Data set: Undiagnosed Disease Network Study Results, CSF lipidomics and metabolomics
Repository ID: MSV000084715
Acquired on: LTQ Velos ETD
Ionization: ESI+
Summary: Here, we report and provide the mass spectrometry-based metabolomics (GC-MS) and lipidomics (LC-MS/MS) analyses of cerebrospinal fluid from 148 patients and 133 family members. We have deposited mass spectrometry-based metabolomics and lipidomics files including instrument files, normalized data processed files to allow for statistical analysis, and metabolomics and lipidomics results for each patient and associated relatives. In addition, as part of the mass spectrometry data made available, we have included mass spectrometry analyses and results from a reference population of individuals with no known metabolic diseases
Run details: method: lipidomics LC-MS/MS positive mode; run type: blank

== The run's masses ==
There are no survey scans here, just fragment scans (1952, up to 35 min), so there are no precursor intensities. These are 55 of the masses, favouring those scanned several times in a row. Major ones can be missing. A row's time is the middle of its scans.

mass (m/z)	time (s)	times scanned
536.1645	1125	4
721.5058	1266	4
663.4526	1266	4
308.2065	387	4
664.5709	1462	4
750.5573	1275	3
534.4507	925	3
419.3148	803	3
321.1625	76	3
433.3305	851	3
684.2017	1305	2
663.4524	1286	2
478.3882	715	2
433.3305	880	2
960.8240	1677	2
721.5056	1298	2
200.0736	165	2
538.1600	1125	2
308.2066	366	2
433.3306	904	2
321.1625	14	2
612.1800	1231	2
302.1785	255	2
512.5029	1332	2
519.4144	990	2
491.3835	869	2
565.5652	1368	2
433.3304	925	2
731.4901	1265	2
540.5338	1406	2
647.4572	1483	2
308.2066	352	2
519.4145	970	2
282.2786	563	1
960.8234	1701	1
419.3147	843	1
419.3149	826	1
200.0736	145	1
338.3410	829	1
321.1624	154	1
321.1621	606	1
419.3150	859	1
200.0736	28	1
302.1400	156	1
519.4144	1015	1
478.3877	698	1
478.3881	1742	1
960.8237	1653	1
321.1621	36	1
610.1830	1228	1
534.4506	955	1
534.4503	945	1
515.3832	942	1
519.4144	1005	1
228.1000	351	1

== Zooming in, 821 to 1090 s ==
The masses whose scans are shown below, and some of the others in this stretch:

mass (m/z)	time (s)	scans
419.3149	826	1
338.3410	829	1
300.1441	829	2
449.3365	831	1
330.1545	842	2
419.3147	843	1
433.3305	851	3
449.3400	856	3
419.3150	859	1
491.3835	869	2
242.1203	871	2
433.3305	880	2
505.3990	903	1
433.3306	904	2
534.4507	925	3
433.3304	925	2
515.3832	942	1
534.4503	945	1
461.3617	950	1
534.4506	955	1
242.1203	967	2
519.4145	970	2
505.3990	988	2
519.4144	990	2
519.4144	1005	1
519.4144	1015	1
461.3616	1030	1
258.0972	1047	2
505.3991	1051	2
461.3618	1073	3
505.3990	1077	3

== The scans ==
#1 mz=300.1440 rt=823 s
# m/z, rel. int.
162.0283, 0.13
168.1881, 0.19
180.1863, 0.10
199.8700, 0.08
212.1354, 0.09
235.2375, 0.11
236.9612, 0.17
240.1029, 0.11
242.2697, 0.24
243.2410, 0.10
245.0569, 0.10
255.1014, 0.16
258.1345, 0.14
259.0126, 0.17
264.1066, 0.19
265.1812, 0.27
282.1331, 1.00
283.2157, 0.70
Mass differences fit H2O to 282.1331, C2H2O to 258.1345.

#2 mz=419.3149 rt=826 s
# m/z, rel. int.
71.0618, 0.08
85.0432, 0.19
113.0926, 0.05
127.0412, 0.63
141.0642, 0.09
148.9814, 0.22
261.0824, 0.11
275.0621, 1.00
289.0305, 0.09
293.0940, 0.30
Ion formula probably C26H43O4+. A better scan would help confirm this. Much of the strong signal is not assigned to this ion.

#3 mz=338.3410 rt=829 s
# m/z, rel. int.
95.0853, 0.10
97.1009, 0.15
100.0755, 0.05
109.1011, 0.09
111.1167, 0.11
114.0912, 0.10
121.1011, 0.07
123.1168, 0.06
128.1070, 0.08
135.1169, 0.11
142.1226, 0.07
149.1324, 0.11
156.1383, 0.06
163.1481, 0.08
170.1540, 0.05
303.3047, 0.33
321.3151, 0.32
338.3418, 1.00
A weak lead: FA 22:1 amide, C22H43NO, [M+H]+. Estimated probability 0.60.
Annotated peaks:
338.3418 = precursor
321.3151 = C22H41O+ (NH3 lost)
303.3047 = C22H39+ (H2O + NH3 lost)
170.1540 = C10H20NO+
163.1481 = C12H19+
156.1383 = C9H18NO+
149.1324 = C11H17+
142.1226 = C8H16NO+
135.1169 = C10H15+
128.1070 = C7H14NO+
123.1168 = C9H15+
121.1011 = C9H13+
114.0912 = C6H12NO+
111.1167 = C8H15+
109.1011 = C8H13+
100.0755 = C5H10NO+
97.1009 = C7H13+
95.0853 = C7H11+

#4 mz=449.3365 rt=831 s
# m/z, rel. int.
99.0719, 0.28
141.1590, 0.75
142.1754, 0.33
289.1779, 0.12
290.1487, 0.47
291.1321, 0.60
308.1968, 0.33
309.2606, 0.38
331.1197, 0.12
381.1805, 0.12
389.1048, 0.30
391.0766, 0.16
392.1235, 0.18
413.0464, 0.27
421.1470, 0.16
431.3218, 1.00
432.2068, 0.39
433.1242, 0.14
Ion formula probably C26H45N2O4+.

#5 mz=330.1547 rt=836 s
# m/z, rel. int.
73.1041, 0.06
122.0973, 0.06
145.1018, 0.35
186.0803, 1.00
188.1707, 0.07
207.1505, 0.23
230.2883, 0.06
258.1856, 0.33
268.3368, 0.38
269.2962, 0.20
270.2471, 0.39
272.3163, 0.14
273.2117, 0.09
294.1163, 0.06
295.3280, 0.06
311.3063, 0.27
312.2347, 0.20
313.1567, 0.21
Fragments with one fitting formula: 145.1018 C11H13+, 122.0973 C8H12N+.

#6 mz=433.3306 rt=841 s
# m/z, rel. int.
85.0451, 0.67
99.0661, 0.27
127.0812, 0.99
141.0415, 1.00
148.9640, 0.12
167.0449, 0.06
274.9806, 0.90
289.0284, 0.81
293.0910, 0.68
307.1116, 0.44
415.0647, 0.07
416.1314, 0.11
Ion formula probably C27H45O4+. A better scan would help confirm this. Much of the strong signal is not assigned to this ion.

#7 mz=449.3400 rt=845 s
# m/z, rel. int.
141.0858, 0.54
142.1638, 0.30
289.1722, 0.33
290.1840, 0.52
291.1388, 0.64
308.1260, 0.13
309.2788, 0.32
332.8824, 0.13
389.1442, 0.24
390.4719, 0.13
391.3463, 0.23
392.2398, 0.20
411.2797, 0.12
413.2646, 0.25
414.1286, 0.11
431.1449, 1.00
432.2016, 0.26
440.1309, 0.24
Ion formula probably C26H45N2O4+. A better scan would help confirm this. Much of the strong signal is not assigned to this ion.

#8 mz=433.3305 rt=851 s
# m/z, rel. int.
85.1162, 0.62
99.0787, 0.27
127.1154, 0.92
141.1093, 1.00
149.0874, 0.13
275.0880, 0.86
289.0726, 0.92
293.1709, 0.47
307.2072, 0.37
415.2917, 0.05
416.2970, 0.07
Ion formula probably C27H45O4+. A better scan would help confirm this. Much of the strong signal is not assigned to this ion.

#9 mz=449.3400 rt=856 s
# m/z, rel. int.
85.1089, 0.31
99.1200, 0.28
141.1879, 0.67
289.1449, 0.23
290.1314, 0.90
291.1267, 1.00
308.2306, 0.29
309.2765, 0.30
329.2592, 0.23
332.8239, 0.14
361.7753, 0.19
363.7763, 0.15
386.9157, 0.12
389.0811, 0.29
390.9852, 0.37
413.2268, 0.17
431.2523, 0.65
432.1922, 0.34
Ion formula probably C26H45N2O4+. A better scan would help confirm this. Much of the strong signal is not assigned to this ion.

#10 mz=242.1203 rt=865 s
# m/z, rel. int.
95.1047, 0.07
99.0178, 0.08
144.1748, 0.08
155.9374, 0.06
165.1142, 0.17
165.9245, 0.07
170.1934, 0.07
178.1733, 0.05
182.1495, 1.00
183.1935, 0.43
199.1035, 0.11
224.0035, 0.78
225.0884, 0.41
Unknown.

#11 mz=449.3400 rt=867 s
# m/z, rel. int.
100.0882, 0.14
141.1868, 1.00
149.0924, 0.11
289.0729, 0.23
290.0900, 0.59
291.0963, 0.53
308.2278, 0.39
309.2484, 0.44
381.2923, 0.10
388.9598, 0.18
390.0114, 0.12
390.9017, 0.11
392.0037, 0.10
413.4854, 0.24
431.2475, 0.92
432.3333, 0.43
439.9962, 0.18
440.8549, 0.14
Ion formula probably C26H45N2O4+. A better scan would help confirm this. Much of the strong signal is not assigned to this ion.

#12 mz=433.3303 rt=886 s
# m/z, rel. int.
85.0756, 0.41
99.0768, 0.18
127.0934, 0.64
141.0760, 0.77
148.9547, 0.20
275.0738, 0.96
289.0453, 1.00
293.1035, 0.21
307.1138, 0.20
Ion formula probably C27H45O4+. A better scan would help confirm this. Much of the strong signal is not assigned to this ion.

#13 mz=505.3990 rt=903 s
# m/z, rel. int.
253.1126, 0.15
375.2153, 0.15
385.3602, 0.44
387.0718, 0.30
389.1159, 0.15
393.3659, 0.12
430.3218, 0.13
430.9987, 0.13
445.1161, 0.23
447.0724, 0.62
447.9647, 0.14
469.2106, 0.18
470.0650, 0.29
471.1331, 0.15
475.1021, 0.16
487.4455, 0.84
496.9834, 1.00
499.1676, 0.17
Ion formula probably C30H53N2O4+. A better scan would help confirm this. Much of the strong signal is not assigned to this ion.

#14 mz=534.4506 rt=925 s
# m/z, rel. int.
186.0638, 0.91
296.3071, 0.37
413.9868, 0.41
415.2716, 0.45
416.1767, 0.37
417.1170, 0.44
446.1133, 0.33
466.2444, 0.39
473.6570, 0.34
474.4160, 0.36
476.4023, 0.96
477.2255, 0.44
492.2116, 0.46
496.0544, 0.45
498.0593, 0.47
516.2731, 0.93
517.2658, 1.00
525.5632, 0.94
Ion formula probably C33H60NO4+. A better scan would help confirm this. Much of the strong signal is not assigned to this ion.

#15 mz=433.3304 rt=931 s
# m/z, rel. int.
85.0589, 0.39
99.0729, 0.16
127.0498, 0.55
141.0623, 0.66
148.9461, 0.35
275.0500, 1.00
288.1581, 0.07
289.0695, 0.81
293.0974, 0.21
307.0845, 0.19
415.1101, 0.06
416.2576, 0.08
Ion formula probably C27H45O4+. A better scan would help confirm this. Much of the strong signal is not assigned to this ion.

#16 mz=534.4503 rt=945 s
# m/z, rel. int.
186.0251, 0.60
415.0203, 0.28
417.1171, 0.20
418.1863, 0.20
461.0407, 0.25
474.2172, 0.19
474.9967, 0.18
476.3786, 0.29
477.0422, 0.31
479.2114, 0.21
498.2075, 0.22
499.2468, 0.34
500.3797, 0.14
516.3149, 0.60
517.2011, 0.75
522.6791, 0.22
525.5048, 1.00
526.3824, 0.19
Ion formula C33H60NO4+; adduct and structure open. A better scan would help confirm this. Much of the strong signal is not assigned to this ion.

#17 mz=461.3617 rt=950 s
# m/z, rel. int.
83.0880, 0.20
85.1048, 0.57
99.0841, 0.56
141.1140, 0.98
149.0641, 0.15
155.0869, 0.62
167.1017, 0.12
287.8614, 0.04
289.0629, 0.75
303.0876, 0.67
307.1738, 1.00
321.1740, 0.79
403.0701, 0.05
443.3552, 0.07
Ion formula C29H49O4+; adduct and structure open. A better scan would help confirm this. Much of the strong signal is not assigned to this ion.

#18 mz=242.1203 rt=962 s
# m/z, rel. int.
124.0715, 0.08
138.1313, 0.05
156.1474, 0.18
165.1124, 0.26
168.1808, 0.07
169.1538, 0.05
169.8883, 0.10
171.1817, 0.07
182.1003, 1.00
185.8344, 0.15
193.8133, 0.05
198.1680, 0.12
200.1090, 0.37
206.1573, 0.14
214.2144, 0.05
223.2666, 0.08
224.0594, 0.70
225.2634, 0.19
Mass differences fit C2H2O to 200.1090, C2H4O2 to 182.1003.

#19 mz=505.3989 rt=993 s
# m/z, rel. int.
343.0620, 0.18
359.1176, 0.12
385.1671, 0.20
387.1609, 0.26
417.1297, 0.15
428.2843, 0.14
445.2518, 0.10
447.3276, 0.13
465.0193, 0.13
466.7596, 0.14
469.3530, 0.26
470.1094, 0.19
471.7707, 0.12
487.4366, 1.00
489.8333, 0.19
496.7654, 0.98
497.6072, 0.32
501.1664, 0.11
Ion formula probably C30H53N2O4+. A better scan would help confirm this. Much of the strong signal is not assigned to this ion.

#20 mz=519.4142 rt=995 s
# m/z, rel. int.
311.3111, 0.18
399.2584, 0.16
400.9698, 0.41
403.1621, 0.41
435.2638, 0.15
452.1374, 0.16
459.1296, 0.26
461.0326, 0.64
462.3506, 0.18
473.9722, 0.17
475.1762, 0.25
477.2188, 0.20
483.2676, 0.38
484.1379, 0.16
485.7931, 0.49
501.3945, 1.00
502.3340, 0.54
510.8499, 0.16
Ion formula probably C31H55N2O4+. A better scan would help confirm this. Much of the strong signal is not assigned to this ion.

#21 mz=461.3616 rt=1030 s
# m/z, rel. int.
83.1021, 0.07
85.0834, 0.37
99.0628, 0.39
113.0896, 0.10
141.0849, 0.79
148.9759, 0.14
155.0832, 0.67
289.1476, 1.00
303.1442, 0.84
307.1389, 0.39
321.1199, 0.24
Ion formula C29H49O4+; adduct and structure open. A better scan would help confirm this. Much of the strong signal is not assigned to this ion.

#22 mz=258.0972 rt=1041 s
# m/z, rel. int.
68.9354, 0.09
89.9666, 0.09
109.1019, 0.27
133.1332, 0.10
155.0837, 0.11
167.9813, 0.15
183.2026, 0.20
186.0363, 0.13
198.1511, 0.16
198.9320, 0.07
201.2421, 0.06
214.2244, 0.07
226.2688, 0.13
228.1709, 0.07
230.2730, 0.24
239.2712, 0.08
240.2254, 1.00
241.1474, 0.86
Unknown.

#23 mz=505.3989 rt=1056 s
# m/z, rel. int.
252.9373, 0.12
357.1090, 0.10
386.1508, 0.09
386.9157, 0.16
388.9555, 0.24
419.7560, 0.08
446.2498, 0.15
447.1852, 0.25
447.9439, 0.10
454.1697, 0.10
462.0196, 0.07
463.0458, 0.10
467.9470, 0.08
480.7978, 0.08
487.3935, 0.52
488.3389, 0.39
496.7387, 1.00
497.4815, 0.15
Ion formula probably C30H53N2O4+. A better scan would help confirm this. Much of the strong signal is not assigned to this ion.

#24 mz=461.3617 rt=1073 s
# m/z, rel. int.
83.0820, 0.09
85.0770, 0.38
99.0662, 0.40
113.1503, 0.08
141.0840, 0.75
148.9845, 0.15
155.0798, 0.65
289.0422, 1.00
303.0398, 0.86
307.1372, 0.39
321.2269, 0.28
Ion formula probably C29H49O4+. A better scan would help confirm this. Much of the strong signal is not assigned to this ion.

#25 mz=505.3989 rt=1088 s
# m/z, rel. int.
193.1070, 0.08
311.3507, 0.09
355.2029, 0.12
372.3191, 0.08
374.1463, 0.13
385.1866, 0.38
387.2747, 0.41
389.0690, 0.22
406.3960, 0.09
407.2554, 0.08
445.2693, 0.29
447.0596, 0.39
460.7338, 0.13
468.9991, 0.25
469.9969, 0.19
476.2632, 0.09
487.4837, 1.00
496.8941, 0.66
Ion formula probably C30H53N2O4+. A better scan would help confirm this. Much of the strong signal is not assigned to this ion.

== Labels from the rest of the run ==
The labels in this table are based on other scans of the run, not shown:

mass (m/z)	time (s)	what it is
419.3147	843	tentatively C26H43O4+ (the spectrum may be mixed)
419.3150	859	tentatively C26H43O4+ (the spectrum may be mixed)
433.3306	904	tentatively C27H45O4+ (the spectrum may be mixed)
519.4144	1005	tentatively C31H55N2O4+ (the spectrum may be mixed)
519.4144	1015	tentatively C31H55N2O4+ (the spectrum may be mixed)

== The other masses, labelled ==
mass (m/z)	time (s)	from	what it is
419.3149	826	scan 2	tentatively C26H43O4+ (the spectrum may be mixed)
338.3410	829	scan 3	tentatively FA 22:1 amide, C22H43NO [M+H]+, usually a lab contaminant
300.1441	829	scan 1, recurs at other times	unknown (perhaps background, or a peak's tail)
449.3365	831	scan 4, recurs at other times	tentatively C26H45N2O4+ (perhaps background, or a peak's tail)
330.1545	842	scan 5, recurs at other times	unknown (perhaps background, or a peak's tail)
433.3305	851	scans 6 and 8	tentatively C27H45O4+ (the spectrum may be mixed)
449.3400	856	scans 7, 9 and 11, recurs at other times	tentatively C26H45N2O4+ (the spectrum may be mixed) (perhaps background, or a peak's tail)
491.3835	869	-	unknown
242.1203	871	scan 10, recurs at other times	unknown (perhaps background, or a peak's tail)
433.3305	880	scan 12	tentatively C27H45O4+ (the spectrum may be mixed)
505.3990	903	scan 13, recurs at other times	tentatively C30H53N2O4+ (the spectrum may be mixed) (perhaps background, or a peak's tail)
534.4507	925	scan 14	tentatively C33H60NO4+ (the spectrum may be mixed)
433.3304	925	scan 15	tentatively C27H45O4+ (the spectrum may be mixed)
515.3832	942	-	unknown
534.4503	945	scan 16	probably C33H60NO4+ (the spectrum may be mixed)
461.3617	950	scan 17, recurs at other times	probably C29H49O4+ (the spectrum may be mixed) (perhaps background, or a peak's tail)
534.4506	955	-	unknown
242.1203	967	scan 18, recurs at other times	unknown (perhaps background, or a peak's tail)
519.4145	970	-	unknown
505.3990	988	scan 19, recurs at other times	tentatively C30H53N2O4+ (the spectrum may be mixed) (perhaps background, or a peak's tail)
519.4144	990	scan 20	tentatively C31H55N2O4+ (the spectrum may be mixed)
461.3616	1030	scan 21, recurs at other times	probably C29H49O4+ (the spectrum may be mixed) (perhaps background, or a peak's tail)
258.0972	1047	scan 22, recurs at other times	unknown (perhaps background, or a peak's tail)
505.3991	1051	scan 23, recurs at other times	tentatively C30H53N2O4+ (the spectrum may be mixed) (perhaps background, or a peak's tail)
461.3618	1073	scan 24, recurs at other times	tentatively C29H49O4+ (the spectrum may be mixed) (perhaps background, or a peak's tail)
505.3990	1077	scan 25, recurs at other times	tentatively C30H53N2O4+ (the spectrum may be mixed) (perhaps background, or a peak's tail)